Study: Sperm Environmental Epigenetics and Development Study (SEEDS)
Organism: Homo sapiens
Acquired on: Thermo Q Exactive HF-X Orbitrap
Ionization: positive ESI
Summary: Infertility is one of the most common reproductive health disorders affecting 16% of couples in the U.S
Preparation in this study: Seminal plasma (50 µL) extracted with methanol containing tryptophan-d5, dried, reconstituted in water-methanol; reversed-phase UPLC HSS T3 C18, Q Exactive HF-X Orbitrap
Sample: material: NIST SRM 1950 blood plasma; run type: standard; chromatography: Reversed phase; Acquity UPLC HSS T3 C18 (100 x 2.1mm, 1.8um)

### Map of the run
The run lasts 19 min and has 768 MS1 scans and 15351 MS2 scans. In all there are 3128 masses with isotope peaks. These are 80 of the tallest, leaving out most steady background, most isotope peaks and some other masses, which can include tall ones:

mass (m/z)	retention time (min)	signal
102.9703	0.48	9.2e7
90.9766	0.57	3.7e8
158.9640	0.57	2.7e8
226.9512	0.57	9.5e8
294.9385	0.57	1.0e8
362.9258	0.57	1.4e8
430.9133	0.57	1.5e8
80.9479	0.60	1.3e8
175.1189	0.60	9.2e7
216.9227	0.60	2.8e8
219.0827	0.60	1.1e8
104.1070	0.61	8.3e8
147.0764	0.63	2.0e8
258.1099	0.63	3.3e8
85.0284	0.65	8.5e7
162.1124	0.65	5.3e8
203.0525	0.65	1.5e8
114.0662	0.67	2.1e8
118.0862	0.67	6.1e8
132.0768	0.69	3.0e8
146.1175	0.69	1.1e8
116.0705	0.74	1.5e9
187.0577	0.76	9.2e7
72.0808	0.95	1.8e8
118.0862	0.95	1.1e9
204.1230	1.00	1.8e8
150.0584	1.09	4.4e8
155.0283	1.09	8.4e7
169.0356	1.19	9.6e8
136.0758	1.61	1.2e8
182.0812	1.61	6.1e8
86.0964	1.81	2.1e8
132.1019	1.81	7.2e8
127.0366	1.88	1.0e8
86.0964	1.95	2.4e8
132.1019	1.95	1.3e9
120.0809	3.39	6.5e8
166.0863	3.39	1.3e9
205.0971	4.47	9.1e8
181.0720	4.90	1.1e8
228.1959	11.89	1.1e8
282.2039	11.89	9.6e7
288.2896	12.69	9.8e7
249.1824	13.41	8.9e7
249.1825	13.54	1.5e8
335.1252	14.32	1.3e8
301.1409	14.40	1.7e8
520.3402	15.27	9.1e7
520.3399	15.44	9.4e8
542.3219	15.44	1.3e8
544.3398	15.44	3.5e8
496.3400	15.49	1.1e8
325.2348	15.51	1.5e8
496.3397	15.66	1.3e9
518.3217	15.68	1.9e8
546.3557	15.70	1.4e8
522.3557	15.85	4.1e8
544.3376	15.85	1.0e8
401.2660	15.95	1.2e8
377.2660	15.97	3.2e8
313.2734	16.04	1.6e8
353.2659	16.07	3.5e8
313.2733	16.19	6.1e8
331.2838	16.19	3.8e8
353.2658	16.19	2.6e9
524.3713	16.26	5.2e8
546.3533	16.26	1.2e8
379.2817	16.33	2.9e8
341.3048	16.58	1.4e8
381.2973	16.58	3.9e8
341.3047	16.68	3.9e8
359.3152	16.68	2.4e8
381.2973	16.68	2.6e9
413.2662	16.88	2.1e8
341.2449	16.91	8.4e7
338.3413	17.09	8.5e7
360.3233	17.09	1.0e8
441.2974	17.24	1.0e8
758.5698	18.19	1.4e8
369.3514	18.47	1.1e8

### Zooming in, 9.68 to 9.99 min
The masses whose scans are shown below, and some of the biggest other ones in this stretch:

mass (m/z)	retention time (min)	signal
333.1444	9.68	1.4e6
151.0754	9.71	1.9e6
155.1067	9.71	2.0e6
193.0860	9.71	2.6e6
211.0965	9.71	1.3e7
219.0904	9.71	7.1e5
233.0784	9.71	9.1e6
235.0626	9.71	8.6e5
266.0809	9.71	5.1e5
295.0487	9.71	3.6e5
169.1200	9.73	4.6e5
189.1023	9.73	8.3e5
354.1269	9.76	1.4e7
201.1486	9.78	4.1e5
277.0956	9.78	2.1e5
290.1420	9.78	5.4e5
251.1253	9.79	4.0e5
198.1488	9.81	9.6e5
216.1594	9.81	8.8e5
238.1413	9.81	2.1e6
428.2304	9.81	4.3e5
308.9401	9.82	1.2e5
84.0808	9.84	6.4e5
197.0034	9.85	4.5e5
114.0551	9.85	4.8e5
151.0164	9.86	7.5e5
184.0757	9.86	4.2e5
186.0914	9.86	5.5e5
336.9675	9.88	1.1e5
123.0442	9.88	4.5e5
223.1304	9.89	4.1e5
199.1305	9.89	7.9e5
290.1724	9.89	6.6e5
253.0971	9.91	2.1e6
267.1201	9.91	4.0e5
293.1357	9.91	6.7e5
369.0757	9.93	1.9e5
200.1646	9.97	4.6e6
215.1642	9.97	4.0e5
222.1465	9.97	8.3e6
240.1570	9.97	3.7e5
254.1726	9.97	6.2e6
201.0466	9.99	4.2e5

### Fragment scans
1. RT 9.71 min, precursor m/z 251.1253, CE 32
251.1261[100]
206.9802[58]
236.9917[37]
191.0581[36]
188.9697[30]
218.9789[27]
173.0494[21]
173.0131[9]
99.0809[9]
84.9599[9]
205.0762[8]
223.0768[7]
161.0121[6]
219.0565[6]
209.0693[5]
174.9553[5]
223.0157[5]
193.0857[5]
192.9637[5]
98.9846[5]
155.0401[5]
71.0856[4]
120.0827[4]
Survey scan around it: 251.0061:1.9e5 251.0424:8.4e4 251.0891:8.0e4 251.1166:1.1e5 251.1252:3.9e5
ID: Low-mass fragments fit 99.0809 C6H11O+, 71.0856 C5H11+. The spectrum may be mixed.

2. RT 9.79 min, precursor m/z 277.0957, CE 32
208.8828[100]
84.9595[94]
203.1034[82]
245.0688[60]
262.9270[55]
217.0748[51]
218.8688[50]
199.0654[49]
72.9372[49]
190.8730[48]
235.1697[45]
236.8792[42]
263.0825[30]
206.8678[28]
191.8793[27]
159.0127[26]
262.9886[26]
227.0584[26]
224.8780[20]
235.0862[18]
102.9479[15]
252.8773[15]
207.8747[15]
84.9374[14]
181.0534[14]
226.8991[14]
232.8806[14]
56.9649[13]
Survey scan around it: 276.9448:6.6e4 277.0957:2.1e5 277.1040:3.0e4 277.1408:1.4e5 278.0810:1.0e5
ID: Neutral losses: CH4O to 245.0688, C2H4O2 to 217.0748. The spectrum may be mixed.

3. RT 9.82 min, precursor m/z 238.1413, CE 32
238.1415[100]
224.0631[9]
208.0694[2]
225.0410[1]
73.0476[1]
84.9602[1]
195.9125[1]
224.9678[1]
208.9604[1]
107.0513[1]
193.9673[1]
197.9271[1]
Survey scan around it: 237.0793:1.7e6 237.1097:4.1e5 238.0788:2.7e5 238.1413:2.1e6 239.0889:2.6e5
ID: The ion is C11H21NNaO3+. This ion alone may not settle the call.

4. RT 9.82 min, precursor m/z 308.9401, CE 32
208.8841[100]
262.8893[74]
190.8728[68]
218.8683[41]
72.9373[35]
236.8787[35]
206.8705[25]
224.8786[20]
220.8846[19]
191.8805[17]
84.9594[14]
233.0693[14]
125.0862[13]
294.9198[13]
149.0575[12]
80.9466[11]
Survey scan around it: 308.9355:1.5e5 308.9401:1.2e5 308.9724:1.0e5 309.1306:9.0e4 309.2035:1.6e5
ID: Likely inorganic or metal-containing ion. The spectrum may be mixed.

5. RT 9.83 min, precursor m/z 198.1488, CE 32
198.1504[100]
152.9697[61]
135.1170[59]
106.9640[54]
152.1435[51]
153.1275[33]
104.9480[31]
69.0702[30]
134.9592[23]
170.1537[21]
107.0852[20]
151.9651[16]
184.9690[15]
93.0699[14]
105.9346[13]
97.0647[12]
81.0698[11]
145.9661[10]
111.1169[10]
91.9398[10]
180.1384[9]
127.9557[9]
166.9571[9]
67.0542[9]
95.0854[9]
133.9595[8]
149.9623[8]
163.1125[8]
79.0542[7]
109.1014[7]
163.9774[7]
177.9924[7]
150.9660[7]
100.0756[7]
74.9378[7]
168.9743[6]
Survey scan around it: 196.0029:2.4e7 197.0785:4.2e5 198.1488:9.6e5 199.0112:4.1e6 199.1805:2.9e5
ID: The ion is C11H20NO2+. This ion alone may not settle the call.
Peak formulas, by exact mass: 198.1504 C11H20NO2+ precursor | 180.1384 C11H18NO+ | 170.1537 C10H20NO+ | 163.1125 C11H15O+ | 153.1275 C10H17O+ | 152.1435 C10H18N+ | 135.1170 C10H15+ | 111.1169 C8H15+ | 109.1014 C8H13+ | 107.0852 C8H11+ | 100.0756 C5H10NO+ | 97.0647 C6H9O+ | 95.0854 C7H11+ | 93.0699 C7H9+ | 81.0698 C6H9+ | 79.0542 C6H7+ | 69.0702 C5H9+ | 67.0542 C5H7+

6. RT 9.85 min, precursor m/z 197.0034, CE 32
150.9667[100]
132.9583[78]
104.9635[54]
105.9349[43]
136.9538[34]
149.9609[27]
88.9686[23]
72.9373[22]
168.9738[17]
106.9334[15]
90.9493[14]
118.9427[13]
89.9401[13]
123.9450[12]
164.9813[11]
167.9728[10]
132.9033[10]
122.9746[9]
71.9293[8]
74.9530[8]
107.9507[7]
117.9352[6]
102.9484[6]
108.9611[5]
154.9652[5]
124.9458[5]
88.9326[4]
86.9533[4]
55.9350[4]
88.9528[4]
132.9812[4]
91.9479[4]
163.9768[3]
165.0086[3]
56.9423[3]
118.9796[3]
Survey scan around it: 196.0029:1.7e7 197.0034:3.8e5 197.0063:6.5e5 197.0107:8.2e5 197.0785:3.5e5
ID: Likely inorganic or metal-containing ion. The spectrum may be mixed.

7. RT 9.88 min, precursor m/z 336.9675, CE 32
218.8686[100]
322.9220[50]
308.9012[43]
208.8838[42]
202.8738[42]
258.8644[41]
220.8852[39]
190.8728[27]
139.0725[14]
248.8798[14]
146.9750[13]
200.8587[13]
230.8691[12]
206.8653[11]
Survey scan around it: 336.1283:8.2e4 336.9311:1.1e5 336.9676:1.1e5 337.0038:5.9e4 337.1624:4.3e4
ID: Likely inorganic or metal-containing ion. The spectrum may be mixed.

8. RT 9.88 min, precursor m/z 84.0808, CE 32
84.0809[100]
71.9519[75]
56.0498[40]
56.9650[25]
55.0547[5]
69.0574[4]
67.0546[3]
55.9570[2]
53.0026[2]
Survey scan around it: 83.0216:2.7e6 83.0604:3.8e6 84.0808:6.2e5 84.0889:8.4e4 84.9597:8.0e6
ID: The ion is C5H10N+. The spectrum may be mixed.

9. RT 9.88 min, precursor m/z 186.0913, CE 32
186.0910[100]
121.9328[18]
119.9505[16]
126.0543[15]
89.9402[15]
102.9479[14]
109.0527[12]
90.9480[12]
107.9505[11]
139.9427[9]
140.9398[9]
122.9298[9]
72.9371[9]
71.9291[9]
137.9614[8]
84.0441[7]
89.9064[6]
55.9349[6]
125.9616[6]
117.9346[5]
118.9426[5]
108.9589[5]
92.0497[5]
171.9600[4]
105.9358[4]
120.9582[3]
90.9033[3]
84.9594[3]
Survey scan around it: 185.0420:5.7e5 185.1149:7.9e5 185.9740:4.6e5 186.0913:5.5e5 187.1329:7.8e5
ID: Low-mass fragments fit 92.0497 C6H6N+. The spectrum may be mixed.

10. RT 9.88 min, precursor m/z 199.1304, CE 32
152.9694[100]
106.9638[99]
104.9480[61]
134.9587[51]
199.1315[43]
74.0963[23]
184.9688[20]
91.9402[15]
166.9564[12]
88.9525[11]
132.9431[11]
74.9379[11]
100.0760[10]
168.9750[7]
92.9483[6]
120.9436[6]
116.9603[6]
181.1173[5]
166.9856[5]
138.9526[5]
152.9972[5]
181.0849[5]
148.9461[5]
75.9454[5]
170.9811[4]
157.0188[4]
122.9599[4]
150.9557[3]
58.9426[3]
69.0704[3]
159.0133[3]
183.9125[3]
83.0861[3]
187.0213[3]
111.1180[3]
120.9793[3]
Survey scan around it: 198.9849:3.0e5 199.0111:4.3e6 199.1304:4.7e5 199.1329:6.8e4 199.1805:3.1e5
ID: Likely inorganic or metal-containing ion. The spectrum may be mixed.

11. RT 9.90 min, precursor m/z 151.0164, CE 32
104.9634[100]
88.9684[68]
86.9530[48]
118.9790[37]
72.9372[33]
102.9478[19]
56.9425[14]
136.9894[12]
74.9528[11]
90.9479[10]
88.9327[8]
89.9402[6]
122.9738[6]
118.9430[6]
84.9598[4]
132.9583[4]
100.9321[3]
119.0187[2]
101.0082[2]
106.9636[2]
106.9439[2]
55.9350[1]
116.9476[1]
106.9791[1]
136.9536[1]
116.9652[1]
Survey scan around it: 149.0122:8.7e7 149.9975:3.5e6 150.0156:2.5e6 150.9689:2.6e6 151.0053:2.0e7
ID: Likely inorganic or metal-containing ion. The spectrum may be mixed.

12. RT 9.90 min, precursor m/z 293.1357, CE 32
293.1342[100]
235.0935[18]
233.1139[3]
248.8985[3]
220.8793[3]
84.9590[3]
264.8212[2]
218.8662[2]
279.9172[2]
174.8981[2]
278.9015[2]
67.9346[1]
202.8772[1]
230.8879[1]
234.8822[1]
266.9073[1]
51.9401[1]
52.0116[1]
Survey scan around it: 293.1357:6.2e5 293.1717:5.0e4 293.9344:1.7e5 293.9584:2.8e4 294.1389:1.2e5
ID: Likely inorganic or metal-containing ion. A better scan would help confirm this.

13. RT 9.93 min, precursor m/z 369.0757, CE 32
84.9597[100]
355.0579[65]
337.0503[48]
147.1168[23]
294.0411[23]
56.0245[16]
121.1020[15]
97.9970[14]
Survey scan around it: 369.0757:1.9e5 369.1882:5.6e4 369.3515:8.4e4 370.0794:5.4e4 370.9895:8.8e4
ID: Neutral losses: CH4O to 337.0503. Low-mass fragments fit 147.1168 C11H15+.

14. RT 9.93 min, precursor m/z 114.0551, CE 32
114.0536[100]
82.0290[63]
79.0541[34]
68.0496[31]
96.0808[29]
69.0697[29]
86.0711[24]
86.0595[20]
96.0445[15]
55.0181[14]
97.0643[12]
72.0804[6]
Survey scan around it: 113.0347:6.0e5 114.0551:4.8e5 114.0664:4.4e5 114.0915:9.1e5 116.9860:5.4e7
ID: Ion C5H8NO2+, likely [M+H]+ of C5H7NO2; structure open.
Peak formulas, by exact mass: 96.0445 C5H6NO+ | 86.0595 C4H8NO+ | 82.0290 C4H4NO+ | 68.0496 C4H6N+ | 55.0181 C3H3O+
Possible structures for C5H7NO2 [M+H]+ (probability): N-Methylsuccinimide, CN1C(=O)CCC1=O 0.12 | not listed 0.88

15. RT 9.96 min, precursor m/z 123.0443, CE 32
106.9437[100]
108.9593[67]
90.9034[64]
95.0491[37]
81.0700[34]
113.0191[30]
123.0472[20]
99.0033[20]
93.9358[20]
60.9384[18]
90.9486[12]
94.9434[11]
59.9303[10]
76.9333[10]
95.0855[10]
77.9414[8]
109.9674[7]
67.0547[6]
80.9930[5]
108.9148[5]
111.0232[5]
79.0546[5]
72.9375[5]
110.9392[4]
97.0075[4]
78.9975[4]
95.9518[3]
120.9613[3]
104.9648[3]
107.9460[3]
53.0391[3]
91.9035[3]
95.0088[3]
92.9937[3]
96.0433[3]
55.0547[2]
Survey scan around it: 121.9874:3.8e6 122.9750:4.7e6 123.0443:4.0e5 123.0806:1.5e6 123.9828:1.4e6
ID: Tentative composition C7H7O2+. Possibly formed in the source. The spectrum may be mixed.

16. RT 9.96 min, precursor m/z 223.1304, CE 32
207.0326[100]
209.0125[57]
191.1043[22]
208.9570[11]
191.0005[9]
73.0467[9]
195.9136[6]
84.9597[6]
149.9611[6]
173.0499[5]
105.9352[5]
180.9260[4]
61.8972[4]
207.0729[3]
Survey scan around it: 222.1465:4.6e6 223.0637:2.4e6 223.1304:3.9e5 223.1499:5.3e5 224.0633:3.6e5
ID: Likely siloxane background ion. The spectrum may be mixed.

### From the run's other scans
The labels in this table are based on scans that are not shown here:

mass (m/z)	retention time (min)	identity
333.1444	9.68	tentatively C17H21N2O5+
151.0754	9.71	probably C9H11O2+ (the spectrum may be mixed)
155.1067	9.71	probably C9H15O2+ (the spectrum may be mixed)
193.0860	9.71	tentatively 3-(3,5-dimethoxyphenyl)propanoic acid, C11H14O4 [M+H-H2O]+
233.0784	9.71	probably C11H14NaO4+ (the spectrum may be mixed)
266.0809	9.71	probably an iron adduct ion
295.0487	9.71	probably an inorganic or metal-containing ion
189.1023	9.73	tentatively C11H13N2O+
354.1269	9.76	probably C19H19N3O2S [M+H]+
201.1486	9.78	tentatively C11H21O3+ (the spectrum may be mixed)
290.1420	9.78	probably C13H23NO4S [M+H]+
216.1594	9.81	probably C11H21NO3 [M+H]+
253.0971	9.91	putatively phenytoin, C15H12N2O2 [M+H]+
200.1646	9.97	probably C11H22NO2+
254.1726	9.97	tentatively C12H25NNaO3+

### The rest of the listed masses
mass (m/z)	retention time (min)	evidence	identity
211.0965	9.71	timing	probably [M+H]+ of the molecule that gives 193.0860 (tentatively 3-(3,5-dimethoxyphenyl)propanoic acid)
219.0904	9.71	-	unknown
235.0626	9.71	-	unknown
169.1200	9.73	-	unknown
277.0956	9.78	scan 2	unknown
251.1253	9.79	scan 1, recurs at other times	unknown (perhaps background, or a peak's tail)
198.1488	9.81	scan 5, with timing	probably [M+H-H2O]+ of the molecule that gives 216.1594 (C11H21NO3)
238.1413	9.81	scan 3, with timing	probably [M+Na]+ of the molecule that gives 216.1594 (C11H21NO3)
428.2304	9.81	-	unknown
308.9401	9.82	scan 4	probably an inorganic or metal-containing ion
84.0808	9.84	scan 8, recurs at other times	probably C5H10N+ (the spectrum may be mixed) (perhaps background, or a peak's tail)
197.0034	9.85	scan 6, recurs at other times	probably an inorganic or metal-containing ion (perhaps background, or a peak's tail)
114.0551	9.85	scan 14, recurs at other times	probably C5H7NO2 [M+H]+ (perhaps background, or a peak's tail)
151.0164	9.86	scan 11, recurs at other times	probably an inorganic or metal-containing ion (perhaps background, or a peak's tail)
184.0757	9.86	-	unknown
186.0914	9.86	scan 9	unknown
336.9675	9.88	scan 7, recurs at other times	probably an inorganic or metal-containing ion (perhaps background, or a peak's tail)
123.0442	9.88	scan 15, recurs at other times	tentatively C7H7O2+ (the spectrum may be mixed) (perhaps background, or a peak's tail)
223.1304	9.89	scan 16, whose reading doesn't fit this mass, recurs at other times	unknown (perhaps background, or a peak's tail)
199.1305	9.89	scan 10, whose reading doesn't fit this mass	unknown
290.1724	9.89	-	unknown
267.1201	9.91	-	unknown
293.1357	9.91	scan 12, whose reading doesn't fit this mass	unknown
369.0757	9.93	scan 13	unknown
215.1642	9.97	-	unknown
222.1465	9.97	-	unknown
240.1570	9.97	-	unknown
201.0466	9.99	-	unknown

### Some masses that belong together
- At 9.71 min, 2 masses probably come from one molecule, tentatively 3-(3,5-dimethoxyphenyl)propanoic acid (C11H14O4): 193.0860 [M+H-H2O]+ and 211.0965 [M+H]+.
- At 9.81 min, 3 masses probably come from one molecule, C11H21NO3: 216.1594 [M+H]+, 238.1413 [M+Na]+ and 198.1488 [M+H-H2O]+.